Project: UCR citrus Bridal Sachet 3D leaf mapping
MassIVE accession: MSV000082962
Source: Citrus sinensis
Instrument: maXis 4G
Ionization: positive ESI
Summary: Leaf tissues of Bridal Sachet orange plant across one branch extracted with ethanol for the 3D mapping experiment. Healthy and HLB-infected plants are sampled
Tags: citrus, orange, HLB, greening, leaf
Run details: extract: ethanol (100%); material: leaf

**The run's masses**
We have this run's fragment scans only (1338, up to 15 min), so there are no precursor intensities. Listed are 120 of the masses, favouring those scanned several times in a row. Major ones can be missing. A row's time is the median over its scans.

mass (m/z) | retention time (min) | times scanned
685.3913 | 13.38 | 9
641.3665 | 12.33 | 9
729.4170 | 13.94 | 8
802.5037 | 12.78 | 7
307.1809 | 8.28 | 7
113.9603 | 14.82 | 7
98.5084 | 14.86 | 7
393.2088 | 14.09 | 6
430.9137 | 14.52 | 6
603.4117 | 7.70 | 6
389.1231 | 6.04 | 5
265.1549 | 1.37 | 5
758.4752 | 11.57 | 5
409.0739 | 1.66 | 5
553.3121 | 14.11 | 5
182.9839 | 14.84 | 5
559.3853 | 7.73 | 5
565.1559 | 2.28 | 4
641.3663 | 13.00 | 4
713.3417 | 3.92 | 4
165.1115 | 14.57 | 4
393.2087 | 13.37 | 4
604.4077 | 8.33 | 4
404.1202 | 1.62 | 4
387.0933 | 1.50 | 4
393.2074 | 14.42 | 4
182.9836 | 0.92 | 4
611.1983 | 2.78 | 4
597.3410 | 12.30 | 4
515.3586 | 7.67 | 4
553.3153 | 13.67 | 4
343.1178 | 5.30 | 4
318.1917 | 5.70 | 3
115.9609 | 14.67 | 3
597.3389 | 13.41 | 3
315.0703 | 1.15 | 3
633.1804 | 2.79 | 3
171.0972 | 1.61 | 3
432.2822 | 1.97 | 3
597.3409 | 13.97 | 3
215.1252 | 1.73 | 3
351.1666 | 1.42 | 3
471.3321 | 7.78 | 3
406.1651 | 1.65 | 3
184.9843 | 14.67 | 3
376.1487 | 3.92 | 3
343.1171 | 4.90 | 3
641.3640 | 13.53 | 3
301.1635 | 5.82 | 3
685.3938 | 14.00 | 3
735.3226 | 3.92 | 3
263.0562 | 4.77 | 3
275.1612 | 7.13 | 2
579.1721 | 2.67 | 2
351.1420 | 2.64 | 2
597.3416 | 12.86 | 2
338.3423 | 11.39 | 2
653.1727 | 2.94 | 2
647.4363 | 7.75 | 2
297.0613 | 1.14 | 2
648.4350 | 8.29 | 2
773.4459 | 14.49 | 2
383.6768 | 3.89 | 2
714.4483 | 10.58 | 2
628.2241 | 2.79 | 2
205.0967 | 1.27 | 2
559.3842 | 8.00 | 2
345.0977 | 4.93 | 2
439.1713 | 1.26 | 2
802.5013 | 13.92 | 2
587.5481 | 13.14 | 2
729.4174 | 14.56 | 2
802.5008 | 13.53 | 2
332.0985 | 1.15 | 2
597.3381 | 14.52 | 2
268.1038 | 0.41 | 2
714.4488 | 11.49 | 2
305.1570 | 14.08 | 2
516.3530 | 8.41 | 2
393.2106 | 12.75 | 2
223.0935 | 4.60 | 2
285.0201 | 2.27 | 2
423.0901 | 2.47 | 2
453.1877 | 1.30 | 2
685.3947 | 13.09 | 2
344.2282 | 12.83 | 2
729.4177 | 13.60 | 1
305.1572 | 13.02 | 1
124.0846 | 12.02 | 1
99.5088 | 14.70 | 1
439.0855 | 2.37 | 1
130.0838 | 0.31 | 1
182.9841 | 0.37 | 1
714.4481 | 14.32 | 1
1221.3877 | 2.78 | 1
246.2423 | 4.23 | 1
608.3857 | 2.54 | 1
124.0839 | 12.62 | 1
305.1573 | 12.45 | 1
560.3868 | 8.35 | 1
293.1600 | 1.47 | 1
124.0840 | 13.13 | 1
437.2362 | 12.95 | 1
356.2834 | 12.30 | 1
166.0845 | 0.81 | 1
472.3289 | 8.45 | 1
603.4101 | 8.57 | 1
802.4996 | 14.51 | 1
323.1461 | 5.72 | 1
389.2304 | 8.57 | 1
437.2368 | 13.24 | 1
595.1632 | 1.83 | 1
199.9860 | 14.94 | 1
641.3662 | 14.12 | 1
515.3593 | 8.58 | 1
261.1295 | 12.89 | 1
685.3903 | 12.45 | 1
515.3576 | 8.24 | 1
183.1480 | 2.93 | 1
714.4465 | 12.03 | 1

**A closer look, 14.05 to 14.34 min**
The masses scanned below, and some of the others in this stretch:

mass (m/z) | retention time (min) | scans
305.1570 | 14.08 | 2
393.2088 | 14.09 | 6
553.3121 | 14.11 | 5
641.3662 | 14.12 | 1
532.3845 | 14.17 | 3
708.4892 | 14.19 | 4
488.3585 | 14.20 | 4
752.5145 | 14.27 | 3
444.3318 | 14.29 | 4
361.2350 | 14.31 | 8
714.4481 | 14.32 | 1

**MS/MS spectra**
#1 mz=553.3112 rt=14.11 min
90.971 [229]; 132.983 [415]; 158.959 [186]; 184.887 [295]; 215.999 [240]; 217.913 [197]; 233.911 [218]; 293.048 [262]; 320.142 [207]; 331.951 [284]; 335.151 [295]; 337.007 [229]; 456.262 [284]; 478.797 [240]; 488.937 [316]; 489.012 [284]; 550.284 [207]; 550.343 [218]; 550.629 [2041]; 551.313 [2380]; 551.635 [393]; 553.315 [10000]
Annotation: Best ion formula, uncertain: C28H50KO8+. This ion alone may not settle the call.

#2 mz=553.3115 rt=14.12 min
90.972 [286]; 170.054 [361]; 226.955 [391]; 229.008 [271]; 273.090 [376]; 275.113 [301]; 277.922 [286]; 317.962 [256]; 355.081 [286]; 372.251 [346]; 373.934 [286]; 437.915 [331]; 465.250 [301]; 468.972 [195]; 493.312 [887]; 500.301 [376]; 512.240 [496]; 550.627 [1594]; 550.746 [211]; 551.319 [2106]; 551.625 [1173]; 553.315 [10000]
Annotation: The ion is C28H50KO8+. This ion alone may not settle the call.

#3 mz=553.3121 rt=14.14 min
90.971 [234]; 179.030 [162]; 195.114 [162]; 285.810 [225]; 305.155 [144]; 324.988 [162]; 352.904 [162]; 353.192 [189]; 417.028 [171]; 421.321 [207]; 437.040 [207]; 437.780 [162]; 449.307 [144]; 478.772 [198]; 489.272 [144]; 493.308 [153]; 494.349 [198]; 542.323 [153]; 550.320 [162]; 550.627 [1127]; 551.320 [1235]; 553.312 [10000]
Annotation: The ion is C28H50KO8+. This ion alone may not settle the call.

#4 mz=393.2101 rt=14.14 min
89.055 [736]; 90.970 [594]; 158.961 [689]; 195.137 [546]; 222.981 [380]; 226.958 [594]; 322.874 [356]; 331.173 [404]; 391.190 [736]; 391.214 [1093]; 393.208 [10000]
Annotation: Best ion formula, uncertain: C16H34NaO9+. This ion alone may not settle the call.

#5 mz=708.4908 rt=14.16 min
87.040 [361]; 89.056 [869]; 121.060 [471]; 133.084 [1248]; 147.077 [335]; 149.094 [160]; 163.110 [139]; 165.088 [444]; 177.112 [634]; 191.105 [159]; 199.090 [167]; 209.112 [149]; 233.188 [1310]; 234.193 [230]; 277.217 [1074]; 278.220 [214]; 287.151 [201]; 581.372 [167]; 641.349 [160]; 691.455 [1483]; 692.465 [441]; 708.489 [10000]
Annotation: Ion C36H70NO12+, likely [M+NH4]+ of C36H66O12; structure open. Class: Benzene and substituted derivatives. This scan alone may not settle the call.
Candidates for C36H66O12 [M+NH4]+, with the chance of each: 39% Octoxynol-11, CC(C)(C)CC(C)(C)c1ccc(OCCOCCOCCOCCOCCOCCOCCOCCOCCOCCOCCO)cc1 | 12% CCCCCCCCc1ccc(OCCOCCOCCOCCOCCOCCOCCOCCOCCOCCOCCO)cc1 | 49% not listed
Peaks: 691.455: C36H67O12+ (NH3 lost) | 277.217: C18H29O2+ | 191.105: C12H15O2+ | 163.110: C11H15O+

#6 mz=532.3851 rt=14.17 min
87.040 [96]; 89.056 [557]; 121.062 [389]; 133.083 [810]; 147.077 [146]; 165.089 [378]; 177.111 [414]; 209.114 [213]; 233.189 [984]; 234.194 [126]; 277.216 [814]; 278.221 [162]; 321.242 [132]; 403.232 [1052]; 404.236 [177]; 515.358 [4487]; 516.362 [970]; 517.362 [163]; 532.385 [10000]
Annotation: [M+NH4]+ of C28H50O8, probably CC(C)(C)CC(C)(C)c1ccc(OCCOCCOCCOCCOCCOCCOCCO)cc1. Class: Benzene and substituted derivatives.
Candidates for C28H50O8 [M+NH4]+, with the chance of each: 76% CC(C)(C)CC(C)(C)c1ccc(OCCOCCOCCOCCOCCOCCOCCO)cc1 | 4% CCCCCC(C)(C)c1ccc(OCCOCCOCCOCCOCCOCCOCCO)cc1 | 20% not listed
Peaks: 532.385: C28H54NO8+ precursor | 515.358: C28H51O8+ (NH3 lost) | 403.232: C20H35O8+ | 277.216: C18H29O2+

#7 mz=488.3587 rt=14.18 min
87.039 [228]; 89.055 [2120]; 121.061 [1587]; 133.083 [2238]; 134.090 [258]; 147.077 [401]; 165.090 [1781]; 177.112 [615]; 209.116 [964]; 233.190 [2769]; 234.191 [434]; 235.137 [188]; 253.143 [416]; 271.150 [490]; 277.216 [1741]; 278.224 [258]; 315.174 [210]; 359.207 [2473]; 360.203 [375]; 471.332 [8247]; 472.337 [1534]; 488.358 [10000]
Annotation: [M+NH4]+ of C26H46O7, probably CC(C)(C)CC(C)(C)c1ccc(OCCOCCOCCOCCOCCOCCO)cc1.
Candidates for C26H46O7 [M+NH4]+, with the chance of each: 76% CC(C)(C)CC(C)(C)c1ccc(OCCOCCOCCOCCOCCOCCO)cc1 | 24% not listed
Peaks: 488.358: C26H50NO7+ precursor | 471.332: C26H47O7+ (NH3 lost) | 360.203: C17H30NO7+ | 359.207: C18H31O7+ | 271.150: C14H23O5+ | 253.143: C14H21O4+ | 209.116: C12H17O3+ | 165.090: C10H13O2+

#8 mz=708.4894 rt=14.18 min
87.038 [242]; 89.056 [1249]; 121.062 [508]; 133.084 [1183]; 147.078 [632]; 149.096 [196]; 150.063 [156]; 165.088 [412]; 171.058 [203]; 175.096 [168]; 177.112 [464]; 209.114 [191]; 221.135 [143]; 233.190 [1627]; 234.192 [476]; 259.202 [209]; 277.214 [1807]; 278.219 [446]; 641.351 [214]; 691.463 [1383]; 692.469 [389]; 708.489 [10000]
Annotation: [M+NH4]+ of C36H66O12; best candidate, uncertain: Octoxynol-11, CC(C)(C)CC(C)(C)c1ccc(OCCOCCOCCOCCOCCOCCOCCOCCOCCOCCOCCO)cc1.
Candidates for C36H66O12 [M+NH4]+, with the chance of each: 51% Octoxynol-11, CC(C)(C)CC(C)(C)c1ccc(OCCOCCOCCOCCOCCOCCOCCOCCOCCOCCOCCO)cc1 | 11% CCCCCCCCc1ccc(OCCOCCOCCOCCOCCOCCOCCOCCOCCOCCOCCO)cc1 | 38% not listed
Peaks: 691.463: C36H67O12+ (NH3 lost) | 277.214: C18H29O2+ | 175.096: C8H15O4+ | 149.096: C10H13O+ | 147.078: C10H11O+

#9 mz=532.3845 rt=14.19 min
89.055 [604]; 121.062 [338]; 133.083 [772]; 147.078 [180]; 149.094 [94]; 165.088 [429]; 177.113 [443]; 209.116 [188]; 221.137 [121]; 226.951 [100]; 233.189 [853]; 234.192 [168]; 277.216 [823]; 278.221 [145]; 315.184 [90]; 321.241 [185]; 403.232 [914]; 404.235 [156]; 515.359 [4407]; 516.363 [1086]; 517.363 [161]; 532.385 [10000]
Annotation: [M+NH4]+ of C28H50O8, probably CC(C)(C)CC(C)(C)c1ccc(OCCOCCOCCOCCOCCOCCOCCO)cc1.
Candidates for C28H50O8 [M+NH4]+, with the chance of each: 76% CC(C)(C)CC(C)(C)c1ccc(OCCOCCOCCOCCOCCOCCOCCO)cc1 | 4% CCCCCC(C)(C)c1ccc(OCCOCCOCCOCCOCCOCCOCCO)cc1 | 20% not listed
Peaks: 532.385: C28H54NO8+ precursor | 515.359: C28H51O8+ (NH3 lost) | 403.232: C20H35O8+ | 277.216: C18H29O2+ | 209.116: C12H17O3+

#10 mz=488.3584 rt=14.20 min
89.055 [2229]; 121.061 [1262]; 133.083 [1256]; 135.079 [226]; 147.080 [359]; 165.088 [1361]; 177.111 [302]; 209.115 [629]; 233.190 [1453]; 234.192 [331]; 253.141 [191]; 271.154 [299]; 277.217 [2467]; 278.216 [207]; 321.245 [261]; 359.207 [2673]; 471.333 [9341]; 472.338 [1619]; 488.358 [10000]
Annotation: [M+NH4]+ of C26H46O7, probably CC(C)(C)CC(C)(C)c1ccc(OCCOCCOCCOCCOCCOCCO)cc1.
Candidates for C26H46O7 [M+NH4]+, with the chance of each: 76% CC(C)(C)CC(C)(C)c1ccc(OCCOCCOCCOCCOCCOCCO)cc1 | 24% not listed
Peaks: 488.358: C26H50NO7+ precursor | 471.333: C26H47O7+ (NH3 lost) | 359.207: C18H31O7+ | 209.115: C12H17O3+

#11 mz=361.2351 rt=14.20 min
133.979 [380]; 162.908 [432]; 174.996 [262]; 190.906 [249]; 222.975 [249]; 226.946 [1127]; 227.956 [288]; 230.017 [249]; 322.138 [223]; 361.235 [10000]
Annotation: Best ion formula, uncertain: C20H34NaO4+. This scan alone may not settle the call.

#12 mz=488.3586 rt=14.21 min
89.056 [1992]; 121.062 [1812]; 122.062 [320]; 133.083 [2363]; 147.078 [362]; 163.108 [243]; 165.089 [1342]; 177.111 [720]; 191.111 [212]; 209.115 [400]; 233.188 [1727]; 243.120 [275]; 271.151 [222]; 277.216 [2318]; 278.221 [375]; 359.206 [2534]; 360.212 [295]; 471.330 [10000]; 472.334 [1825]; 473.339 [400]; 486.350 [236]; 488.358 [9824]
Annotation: [M+NH4]+ of C26H46O7, probably CC(C)(C)CC(C)(C)c1ccc(OCCOCCOCCOCCOCCOCCO)cc1.
Candidates for C26H46O7 [M+NH4]+, with the chance of each: 76% CC(C)(C)CC(C)(C)c1ccc(OCCOCCOCCOCCOCCOCCO)cc1 | 24% not listed
Peaks: 488.358: C26H50NO7+ precursor | 471.330: C26H47O7+ (NH3 lost) | 359.206: C18H31O7+

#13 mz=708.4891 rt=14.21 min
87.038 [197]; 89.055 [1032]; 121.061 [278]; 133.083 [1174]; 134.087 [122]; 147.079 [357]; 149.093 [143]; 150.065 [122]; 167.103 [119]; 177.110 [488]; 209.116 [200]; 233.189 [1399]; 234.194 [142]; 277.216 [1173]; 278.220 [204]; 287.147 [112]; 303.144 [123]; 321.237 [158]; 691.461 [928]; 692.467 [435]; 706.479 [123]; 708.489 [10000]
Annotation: Ion C36H70NO12+, likely [M+NH4]+ of C36H66O12; structure open. This scan alone may not settle the call.
Candidates for C36H66O12 [M+NH4]+, with the chance of each: 39% Octoxynol-11, CC(C)(C)CC(C)(C)c1ccc(OCCOCCOCCOCCOCCOCCOCCOCCOCCOCCOCCO)cc1 | 12% CCCCCCCCc1ccc(OCCOCCOCCOCCOCCOCCOCCOCCOCCOCCOCCO)cc1 | 49% not listed
Peaks: 708.489: C36H70NO12+ precursor | 691.461: C36H67O12+ (NH3 lost) | 303.144: C14H23O7+ | 287.147: C14H23O6+ | 277.216: C18H29O2+ | 209.116: C12H17O3+ | 147.079: C10H11O+

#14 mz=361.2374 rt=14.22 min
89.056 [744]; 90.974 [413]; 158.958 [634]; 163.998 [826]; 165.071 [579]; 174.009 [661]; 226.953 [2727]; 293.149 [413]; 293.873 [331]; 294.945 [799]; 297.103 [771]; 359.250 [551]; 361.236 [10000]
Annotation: Best ion formula, uncertain: C20H34NaO4+. This scan alone may not settle the call.

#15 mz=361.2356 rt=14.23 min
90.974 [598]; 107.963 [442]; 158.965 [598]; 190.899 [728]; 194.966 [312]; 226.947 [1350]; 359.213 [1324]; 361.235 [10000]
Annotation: Likely metal adduct ion.

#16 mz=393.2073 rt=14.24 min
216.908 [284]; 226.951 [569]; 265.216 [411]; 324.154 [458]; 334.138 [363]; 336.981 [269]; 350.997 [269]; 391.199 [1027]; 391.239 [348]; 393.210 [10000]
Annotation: The ion is C16H34NaO9+. This ion alone may not settle the call.

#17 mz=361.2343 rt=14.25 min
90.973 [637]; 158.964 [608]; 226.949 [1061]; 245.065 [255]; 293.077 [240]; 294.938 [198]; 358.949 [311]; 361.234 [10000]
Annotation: Best ion formula, uncertain: C20H34NaO4+. This scan alone may not settle the call.

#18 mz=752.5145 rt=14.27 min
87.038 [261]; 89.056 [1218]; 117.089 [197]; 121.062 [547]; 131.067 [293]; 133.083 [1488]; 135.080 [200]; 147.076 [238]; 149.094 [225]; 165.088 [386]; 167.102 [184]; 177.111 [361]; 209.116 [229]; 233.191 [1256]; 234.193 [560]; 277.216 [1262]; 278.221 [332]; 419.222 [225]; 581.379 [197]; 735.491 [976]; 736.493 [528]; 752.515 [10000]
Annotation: Best ion formula, uncertain: C38H74NO13+. This scan alone may not settle the call.

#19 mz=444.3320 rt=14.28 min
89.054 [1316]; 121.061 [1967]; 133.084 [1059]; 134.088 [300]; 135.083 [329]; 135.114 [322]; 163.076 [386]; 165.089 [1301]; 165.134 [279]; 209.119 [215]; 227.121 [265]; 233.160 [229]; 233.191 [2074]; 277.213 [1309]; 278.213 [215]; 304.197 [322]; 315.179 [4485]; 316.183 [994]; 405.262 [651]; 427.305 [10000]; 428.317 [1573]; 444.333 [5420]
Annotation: [M+NH4]+ of C24H42O6, probably CC(C)(C)CC(C)(C)c1ccc(OCCOCCOCCOCCOCCO)cc1. Class: Benzene and substituted derivatives.
Candidates for C24H42O6 [M+NH4]+, with the chance of each: 73% CC(C)(C)CC(C)(C)c1ccc(OCCOCCOCCOCCOCCO)cc1 | 5% CCCCCC(C)(C)c1ccc(OCCOCCOCCOCCOCCO)cc1 | 22% not listed
Peaks: 444.333: C24H46NO6+ precursor | 427.305: C24H43O6+ (NH3 lost) | 315.179: C16H27O6+ | 165.089: C10H13O2+

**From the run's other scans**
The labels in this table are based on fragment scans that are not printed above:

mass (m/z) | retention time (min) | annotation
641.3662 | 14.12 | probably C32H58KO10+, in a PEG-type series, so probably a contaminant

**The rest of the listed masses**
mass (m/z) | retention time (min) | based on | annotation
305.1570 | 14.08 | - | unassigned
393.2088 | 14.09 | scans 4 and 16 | tentatively C16H34NaO9+
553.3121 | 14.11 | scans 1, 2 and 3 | tentatively C28H50KO8+, in a PEG-type series, so probably a contaminant
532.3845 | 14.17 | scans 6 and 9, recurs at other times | likely CC(C)(C)CC(C)(C)c1ccc(OCCOCCOCCOCCOCCOCCOCCO)cc1, C28H50O8 [M+NH4]+, usually a lab contaminant (perhaps background, or a peak's tail)
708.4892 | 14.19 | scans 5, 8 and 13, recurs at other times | tentatively Octoxynol-11, C36H66O12 [M+NH4]+, usually a lab contaminant (perhaps background, or a peak's tail)
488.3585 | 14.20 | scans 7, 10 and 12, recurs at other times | likely CC(C)(C)CC(C)(C)c1ccc(OCCOCCOCCOCCOCCOCCO)cc1, C26H46O7 [M+NH4]+, usually a lab contaminant (perhaps background, or a peak's tail)
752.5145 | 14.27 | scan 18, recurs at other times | tentatively C38H74NO13+ (perhaps background, or a peak's tail)
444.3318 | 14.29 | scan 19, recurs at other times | likely CC(C)(C)CC(C)(C)c1ccc(OCCOCCOCCOCCOCCO)cc1, C24H42O6 [M+NH4]+, usually a lab contaminant (perhaps background, or a peak's tail)
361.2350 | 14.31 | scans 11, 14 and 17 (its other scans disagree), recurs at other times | tentatively C20H34NaO4+ (perhaps background, or a peak's tail)
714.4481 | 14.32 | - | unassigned